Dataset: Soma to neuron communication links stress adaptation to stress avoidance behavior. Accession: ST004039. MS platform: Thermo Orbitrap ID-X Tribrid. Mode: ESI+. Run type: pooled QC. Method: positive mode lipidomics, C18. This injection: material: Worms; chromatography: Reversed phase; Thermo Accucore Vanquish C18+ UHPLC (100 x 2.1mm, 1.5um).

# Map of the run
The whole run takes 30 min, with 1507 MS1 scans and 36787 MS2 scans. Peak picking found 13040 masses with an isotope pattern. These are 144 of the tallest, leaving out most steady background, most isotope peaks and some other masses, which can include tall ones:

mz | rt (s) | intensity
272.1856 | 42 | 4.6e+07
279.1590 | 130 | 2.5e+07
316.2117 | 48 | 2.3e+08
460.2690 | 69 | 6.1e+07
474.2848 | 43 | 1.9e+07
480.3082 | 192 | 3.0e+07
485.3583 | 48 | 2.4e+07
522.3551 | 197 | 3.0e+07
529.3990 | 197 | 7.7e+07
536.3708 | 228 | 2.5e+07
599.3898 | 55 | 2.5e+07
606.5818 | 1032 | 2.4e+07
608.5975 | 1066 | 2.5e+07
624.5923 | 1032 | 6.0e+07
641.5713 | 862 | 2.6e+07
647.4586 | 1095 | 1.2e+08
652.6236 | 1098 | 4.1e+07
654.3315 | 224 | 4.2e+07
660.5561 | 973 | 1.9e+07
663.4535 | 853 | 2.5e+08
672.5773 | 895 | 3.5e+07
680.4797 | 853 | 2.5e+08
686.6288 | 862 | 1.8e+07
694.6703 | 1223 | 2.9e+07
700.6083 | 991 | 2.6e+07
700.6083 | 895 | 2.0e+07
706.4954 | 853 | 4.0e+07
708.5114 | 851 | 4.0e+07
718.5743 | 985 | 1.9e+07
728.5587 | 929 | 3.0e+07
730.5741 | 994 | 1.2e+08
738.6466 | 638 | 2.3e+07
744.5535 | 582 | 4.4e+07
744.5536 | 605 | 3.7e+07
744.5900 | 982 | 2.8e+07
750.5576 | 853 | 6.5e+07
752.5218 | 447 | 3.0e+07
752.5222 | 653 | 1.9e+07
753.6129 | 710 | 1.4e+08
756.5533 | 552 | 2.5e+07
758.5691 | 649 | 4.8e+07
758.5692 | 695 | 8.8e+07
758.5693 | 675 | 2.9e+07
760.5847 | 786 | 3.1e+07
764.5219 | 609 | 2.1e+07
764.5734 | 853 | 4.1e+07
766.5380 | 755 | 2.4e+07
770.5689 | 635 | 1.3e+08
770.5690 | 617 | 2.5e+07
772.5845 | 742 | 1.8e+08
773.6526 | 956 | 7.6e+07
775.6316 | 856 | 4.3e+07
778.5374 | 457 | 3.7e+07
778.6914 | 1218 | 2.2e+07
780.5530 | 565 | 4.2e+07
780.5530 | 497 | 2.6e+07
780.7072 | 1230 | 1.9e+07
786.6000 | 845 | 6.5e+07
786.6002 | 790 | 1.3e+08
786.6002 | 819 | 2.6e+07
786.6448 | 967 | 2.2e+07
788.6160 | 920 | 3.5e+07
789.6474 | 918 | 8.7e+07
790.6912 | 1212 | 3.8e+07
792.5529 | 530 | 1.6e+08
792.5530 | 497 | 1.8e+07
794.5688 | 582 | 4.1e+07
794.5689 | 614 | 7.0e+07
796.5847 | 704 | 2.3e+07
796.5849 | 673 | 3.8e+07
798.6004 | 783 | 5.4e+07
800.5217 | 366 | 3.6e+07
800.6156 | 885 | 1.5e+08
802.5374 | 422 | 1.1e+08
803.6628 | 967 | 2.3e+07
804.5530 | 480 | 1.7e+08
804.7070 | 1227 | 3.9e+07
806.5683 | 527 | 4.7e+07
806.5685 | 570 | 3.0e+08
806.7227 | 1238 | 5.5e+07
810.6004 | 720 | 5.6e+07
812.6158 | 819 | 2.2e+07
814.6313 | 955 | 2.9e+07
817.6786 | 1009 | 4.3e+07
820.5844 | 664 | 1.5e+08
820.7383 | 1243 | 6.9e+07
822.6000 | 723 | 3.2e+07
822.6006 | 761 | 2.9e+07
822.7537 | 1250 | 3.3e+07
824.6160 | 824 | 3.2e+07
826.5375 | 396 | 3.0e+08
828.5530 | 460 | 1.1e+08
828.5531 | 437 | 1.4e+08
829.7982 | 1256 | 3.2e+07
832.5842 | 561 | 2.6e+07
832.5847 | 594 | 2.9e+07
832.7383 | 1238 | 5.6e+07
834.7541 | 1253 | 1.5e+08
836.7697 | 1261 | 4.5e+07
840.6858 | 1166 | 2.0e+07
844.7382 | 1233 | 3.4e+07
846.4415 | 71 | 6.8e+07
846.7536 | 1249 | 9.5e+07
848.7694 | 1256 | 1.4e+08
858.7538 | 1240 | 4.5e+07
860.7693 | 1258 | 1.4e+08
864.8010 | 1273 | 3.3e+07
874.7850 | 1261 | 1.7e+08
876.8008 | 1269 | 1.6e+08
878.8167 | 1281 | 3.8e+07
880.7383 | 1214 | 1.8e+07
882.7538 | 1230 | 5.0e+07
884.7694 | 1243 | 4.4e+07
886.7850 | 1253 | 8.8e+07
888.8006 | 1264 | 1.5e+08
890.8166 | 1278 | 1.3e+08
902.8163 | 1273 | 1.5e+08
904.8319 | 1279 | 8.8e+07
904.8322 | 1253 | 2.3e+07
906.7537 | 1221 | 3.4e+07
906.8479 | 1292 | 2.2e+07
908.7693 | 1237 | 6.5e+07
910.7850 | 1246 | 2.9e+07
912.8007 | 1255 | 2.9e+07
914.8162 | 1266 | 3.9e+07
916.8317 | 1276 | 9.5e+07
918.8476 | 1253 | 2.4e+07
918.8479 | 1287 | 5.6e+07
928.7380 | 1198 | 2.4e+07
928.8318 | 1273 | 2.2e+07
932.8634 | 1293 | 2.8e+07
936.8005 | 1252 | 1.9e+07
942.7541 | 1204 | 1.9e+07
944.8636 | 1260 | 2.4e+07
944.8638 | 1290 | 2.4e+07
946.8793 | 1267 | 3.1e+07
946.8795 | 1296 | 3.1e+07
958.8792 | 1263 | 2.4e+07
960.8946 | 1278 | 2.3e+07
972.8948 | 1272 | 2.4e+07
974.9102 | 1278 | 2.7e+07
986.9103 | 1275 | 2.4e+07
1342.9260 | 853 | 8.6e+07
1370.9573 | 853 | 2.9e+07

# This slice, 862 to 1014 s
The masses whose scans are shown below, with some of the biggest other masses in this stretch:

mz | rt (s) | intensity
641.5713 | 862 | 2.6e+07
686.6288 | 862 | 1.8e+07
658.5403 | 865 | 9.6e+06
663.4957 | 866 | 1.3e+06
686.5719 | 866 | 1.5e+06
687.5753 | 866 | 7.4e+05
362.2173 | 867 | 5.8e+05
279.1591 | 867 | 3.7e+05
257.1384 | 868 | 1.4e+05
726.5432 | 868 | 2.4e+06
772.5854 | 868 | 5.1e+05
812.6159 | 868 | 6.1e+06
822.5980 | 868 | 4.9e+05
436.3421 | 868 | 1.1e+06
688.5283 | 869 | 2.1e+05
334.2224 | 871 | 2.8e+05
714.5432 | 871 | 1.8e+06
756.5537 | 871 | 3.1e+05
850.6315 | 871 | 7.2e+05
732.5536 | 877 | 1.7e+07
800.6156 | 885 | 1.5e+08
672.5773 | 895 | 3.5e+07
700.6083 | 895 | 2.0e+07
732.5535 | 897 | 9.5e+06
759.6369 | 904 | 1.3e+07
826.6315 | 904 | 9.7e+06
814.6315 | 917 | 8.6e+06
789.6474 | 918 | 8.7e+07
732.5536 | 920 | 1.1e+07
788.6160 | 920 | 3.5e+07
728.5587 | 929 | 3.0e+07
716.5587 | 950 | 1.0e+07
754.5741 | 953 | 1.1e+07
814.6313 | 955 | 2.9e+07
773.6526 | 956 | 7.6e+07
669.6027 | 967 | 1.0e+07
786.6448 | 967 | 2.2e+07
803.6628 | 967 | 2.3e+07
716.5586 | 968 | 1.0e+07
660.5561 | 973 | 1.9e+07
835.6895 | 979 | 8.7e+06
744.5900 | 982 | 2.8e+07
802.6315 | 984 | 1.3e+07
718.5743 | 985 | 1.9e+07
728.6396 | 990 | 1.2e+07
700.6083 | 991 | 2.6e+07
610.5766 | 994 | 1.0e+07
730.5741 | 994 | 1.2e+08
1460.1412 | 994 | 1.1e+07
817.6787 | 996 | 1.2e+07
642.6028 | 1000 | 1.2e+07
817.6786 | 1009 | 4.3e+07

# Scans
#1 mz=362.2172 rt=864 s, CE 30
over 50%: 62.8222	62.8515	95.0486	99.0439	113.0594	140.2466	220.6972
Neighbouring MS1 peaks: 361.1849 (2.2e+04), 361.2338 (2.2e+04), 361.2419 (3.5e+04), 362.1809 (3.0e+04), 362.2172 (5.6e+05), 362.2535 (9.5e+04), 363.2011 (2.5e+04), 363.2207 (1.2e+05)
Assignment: Ion formula C17H32NO7+; adduct and structure open. Some main peaks are unassigned, so the spectrum may be mixed.

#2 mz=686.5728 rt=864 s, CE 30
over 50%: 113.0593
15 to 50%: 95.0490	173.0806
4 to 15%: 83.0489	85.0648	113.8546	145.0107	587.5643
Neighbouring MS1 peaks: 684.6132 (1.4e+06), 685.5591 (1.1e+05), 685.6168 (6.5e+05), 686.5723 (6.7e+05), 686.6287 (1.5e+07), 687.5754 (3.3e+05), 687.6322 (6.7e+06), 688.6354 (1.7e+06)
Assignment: Formula candidates: C43H76NO5+ 0.61. Top candidate: [M+NH4]+ of C43H72O5. If C43H76NO5+: assigned ions: 173.0806 C8H13O4+, 113.0593 C6H9O2+, 95.0490 C6H7O+, 85.0648 C5H9O+, 83.0489 C5H7O+. The spectrum may be mixed.

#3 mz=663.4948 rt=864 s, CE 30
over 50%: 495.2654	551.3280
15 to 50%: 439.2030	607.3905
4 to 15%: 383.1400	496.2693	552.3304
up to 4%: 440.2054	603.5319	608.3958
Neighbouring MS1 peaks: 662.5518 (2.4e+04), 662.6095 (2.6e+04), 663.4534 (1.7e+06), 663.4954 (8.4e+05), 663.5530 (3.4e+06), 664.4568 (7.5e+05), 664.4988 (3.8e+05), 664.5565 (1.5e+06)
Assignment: Ion formula C41H68NaO5+; adduct and structure open. Another ion of the same compound would help confirm this. Some main peaks are unassigned, so the spectrum may be mixed. The spectrum may be mixed.

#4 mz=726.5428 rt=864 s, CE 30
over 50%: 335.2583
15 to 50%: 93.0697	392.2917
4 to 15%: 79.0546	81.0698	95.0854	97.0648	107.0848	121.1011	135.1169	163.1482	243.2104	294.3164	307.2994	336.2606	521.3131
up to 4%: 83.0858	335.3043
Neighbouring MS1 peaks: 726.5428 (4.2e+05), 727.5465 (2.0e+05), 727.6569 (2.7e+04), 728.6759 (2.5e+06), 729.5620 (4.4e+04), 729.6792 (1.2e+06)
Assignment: Ion formula C41H77NO7P+; adduct and structure open. Likely class: Glycerophospholipids.
Peak assignments:
392.2917: C20H43NO4P+
335.2583: C21H35O3+
307.2994: C21H39O+
243.2104: C18H27+
163.1482: C12H19+
135.1169: C10H15+
121.1011: C9H13+
107.0848: C8H11+
97.0648: C6H9O+
95.0854: C7H11+
93.0697: C7H9+
81.0698: C6H9+
79.0546: C6H7+

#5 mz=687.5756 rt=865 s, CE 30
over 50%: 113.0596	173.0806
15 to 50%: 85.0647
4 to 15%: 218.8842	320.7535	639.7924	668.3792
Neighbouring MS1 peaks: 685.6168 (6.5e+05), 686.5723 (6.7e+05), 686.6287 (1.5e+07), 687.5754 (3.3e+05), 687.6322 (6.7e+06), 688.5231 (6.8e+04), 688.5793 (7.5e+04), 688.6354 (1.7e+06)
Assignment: Low-mass fragments fit 173.0806 C8H13O4+, 113.0596 C6H9O2+, 85.0647 C5H9O+. Formula candidates: C40H79O8+ 0.38. The spectrum may be mixed.

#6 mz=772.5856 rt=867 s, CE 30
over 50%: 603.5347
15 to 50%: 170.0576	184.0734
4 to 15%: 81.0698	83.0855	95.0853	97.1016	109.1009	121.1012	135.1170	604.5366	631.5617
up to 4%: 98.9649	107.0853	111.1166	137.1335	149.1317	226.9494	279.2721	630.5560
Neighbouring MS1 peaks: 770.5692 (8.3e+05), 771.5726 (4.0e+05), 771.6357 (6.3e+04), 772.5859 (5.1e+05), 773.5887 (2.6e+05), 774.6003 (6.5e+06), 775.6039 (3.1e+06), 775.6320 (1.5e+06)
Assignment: Ion formula C43H83NO8P+; adduct and structure open. Likely class: Glycerophospholipids.
Peak assignments:
603.5347: C39H71O4+
184.0734: C5H15NO4P+
170.0576: C4H13NO4P+
135.1170: C10H15+
121.1012: C9H13+
109.1009: C8H13+
97.1016: C7H13+
95.0853: C7H11+
83.0855: C6H11+
81.0698: C6H9+

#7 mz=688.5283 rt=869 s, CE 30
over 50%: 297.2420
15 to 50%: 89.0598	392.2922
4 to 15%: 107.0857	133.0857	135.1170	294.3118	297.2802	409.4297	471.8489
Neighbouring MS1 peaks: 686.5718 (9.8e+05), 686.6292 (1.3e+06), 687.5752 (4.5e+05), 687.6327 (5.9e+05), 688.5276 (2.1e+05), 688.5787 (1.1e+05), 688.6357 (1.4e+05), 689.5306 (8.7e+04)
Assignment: Ion formula C38H75NO7P+; adduct and structure open. Likely class: Glycerophospholipids.
Peak assignments:
392.2922: C20H43NO4P+
297.2420: C18H33O3+
135.1170: C10H15+
107.0857: C8H11+

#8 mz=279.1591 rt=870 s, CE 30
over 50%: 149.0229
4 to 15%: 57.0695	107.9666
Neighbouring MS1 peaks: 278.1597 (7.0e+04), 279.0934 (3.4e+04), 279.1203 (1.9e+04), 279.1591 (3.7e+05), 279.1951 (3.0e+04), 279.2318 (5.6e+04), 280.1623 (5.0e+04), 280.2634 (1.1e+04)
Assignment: Ion formula C16H23O4+; adduct and structure open. Likely class: Benzene and substituted derivatives.
Peak assignments:
149.0229: C8H5O3+
57.0695: C4H9+
Candidates for C16H22O4 [M+H]+, with the chance of each:
Dibutyl phthalate, CCCCOC(=O)c1ccccc1C(=O)OCCCC, p=0.32
Diisobutyl phthalate, CC(C)COC(=O)c1ccccc1C(=O)OCC(C)C, p=0.09
Octyl hydrogen phthalate, CCCCCCCCOC(=O)c1ccccc1C(=O)O, p=0.07
MEHP, CCCCC(CC)COC(=O)c1ccccc1C(=O)O, p=0.04
something else, p=0.48

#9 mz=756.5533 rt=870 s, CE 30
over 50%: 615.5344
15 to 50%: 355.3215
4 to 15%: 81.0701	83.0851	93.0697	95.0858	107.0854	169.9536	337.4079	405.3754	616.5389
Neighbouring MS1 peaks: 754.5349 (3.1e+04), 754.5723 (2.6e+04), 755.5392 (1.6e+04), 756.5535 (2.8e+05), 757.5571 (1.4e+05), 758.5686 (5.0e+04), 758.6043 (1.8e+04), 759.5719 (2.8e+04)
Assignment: Lipid: PE 37:3 (C42H78NO8P, [M+H]+). Sum composition; the individual chains are not resolved.
Peak assignments:
615.5344: C40H71O4+
107.0854: C8H11+
95.0858: C7H11+
93.0697: C7H9+
83.0851: C6H11+
81.0701: C6H9+

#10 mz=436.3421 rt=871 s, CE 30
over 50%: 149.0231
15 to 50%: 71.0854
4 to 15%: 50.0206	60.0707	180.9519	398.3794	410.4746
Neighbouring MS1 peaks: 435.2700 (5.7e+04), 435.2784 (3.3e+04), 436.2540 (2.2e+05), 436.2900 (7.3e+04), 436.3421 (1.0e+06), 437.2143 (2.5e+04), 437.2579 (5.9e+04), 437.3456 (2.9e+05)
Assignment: Ion formula C26H46NO4+; adduct and structure open.
Peak assignments:
149.0231: C8H5O3+
71.0854: C5H11+
Candidates for C26H42O4 [M+NH4]+, with the chance of each:
Dinonyl phthalate, CCCCCCCCCOC(=O)c1ccccc1C(=O)OCCCCCCCCC, p=0.05
2-(6-ethylhexadecan-7-yloxycarbonyl)benzoic acid, CCCCCCCCCC(OC(=O)c1ccccc1C(=O)O)C(CC)CCCCC, p=0.04
Octyl decyl phthalate, CCCCCCCCCCOC(=O)c1ccccc1C(=O)OCCCCCCCC, p=0.03
something else, p=0.88

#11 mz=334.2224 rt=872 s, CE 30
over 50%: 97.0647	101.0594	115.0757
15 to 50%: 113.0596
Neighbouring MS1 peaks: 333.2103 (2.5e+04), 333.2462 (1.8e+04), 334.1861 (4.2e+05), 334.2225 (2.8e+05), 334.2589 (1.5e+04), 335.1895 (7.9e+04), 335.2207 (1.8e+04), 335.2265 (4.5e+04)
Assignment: Ion formula C16H32NO6+; adduct and structure open.
Peak assignments:
115.0757: C6H11O2+
113.0596: C6H9O2+
101.0594: C5H9O2+
97.0647: C6H9O+

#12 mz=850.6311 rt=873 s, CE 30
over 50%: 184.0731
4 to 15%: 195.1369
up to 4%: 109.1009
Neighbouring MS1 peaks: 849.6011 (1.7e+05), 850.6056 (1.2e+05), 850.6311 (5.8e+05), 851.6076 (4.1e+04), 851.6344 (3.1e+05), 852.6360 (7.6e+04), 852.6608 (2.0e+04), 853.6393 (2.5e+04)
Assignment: Ion formula C49H89NO8P+; adduct and structure open. Likely class: Glycerophospholipids.
Peak assignments:
195.1369: C12H19O2+
184.0731: C5H15NO4P+

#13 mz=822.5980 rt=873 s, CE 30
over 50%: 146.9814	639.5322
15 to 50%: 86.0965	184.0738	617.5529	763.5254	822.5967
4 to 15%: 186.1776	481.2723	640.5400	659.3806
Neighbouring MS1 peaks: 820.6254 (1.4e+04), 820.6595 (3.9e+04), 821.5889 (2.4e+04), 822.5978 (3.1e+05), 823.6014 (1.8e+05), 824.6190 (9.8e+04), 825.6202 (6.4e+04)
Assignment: Tentative composition C45H86NNaO8P+.
Peak assignments:
822.5967: precursor
763.5254: C42H77NaO8P+
617.5529: C43H71NO+•
146.9814: C2H5NaO4P+
86.0965: C5H12N+

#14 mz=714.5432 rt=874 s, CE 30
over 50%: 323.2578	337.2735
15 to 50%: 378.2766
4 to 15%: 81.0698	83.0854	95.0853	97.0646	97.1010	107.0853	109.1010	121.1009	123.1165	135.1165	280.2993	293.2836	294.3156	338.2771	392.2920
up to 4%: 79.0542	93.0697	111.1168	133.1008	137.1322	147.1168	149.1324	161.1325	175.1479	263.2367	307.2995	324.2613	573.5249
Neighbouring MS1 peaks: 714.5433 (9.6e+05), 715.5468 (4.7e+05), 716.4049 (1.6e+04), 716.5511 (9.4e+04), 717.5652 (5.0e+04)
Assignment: Likely formula C40H76NO7P ([M+H]+, ion C40H77NO7P+). Likely class: Glycerophospholipids.
Peak assignments:
392.2920: C20H43NO4P+
378.2766: C19H41NO4P+
337.2735: C21H37O3+
323.2578: C20H35O3+
294.3156: C20H40N+
293.2836: C20H37O+
280.2993: C19H38N+
135.1165: C10H15+
123.1165: C9H15+
121.1009: C9H13+
109.1010: C8H13+
107.0853: C8H11+
97.1010: C7H13+
97.0646: C6H9O+
95.0853: C7H11+
83.0854: C6H11+
81.0698: C6H9+

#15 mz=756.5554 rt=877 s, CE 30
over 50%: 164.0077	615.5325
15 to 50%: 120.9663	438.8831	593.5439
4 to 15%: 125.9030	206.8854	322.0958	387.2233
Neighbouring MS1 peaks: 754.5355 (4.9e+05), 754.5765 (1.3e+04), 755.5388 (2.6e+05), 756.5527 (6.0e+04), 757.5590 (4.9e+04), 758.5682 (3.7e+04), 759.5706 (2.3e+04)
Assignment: Fragments are those of a phosphatidylethanolamine. Mass fits PE 37:3, C42H78NO8P, as [M+H]+.
Peak assignments:
615.5325: C40H71O4+
322.0958: C16H19O5P+•

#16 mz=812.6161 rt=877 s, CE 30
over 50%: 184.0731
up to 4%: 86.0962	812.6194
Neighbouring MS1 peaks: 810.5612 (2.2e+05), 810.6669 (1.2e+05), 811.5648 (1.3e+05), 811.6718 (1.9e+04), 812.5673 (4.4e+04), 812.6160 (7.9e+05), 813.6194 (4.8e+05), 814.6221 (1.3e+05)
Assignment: PC 38:3, C46H86NO8P, [M+H]+; phosphatidylcholine by its class-specific fragments.
Peak assignments:
812.6194: precursor
184.0731: C5H15NO4P+

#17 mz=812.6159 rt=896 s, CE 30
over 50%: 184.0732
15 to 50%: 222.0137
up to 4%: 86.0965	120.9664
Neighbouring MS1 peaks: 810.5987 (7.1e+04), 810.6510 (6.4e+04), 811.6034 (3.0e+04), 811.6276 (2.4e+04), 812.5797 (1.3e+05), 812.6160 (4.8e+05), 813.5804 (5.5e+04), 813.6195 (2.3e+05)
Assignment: Fragments are those of a phosphatidylcholine. Mass fits PC 38:3, C46H86NO8P, as [M+H]+. Only the total of carbons and double bonds is known.
Peak assignments:
184.0732: C5H15NO4P+

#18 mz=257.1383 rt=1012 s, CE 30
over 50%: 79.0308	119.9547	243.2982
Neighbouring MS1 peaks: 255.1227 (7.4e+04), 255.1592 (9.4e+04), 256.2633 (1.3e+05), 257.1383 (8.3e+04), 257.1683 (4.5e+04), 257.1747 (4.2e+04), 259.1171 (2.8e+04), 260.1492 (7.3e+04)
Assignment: Tentative composition C13H21O5+. Another ion of the same compound would help confirm this. The spectrum may be mixed.

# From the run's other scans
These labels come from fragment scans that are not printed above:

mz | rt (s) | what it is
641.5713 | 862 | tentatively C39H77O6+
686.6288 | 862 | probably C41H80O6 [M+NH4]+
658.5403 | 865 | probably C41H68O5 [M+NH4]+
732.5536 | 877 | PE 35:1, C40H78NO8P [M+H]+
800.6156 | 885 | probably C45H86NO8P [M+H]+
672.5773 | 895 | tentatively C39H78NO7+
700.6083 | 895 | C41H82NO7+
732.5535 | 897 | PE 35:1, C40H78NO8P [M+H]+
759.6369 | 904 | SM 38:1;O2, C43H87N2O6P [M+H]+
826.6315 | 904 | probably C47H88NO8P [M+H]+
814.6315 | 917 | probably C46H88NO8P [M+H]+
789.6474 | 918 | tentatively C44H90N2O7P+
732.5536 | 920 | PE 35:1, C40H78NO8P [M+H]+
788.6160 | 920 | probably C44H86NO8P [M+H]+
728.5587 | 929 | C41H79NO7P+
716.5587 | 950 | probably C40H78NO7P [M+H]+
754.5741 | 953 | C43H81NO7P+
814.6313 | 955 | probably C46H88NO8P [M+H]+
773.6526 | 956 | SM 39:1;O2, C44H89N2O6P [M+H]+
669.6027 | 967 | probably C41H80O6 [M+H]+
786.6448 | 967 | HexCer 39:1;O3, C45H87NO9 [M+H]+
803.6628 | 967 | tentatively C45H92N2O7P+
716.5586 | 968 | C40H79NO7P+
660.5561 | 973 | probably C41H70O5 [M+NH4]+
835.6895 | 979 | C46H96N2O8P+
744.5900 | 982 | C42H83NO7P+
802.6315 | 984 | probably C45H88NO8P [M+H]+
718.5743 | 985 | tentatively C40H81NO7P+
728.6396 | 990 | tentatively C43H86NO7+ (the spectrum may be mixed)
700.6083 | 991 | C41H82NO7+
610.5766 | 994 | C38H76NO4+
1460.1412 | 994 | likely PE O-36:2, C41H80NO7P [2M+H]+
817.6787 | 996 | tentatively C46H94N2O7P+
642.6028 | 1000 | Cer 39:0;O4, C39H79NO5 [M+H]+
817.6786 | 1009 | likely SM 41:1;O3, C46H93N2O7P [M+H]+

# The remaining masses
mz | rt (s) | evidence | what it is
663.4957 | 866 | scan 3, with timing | probably [M+Na]+ of the molecule that gives 658.5403 (C41H68O5)
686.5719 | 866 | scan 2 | unknown
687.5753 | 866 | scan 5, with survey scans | probably an isotope peak of 686.5719
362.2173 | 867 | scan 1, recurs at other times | probably C17H32NO7+ (the spectrum may be mixed) (perhaps background, or a peak's tail)
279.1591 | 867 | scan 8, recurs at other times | C16H23O4+ (perhaps background, or a peak's tail)
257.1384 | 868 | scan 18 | tentatively C13H21O5+ (the spectrum may be mixed)
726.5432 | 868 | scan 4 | C41H77NO7P+
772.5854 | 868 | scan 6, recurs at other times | C43H83NO8P+ (perhaps background, or a peak's tail)
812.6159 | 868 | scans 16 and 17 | PC 38:3, C46H86NO8P [M+H]+
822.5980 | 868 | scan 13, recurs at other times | tentatively C45H86NNaO8P+ (perhaps background, or a peak's tail)
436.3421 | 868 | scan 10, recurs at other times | C26H46NO4+ (perhaps background, or a peak's tail)
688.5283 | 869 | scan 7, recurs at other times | C38H75NO7P+ (perhaps background, or a peak's tail)
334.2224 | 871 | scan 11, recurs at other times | C16H32NO6+ (perhaps background, or a peak's tail)
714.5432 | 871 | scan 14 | probably C40H76NO7P [M+H]+
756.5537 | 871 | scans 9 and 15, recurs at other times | PE 37:3, C42H78NO8P [M+H]+ (perhaps background, or a peak's tail)
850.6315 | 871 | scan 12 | C49H89NO8P+
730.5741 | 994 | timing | probably [M+H]+ of the molecule that gives 1460.1412 (likely PE O-36:2)

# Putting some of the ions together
- At 865 s, 2 masses probably come from one molecule, C41H68O5: 658.5403 [M+NH4]+ and 663.4957 [M+Na]+.
- At 994 s, 2 masses probably come from one molecule, likely PE O-36:2 (C41H80NO7P): 1460.1412 [2M+H]+ and 730.5741 [M+H]+.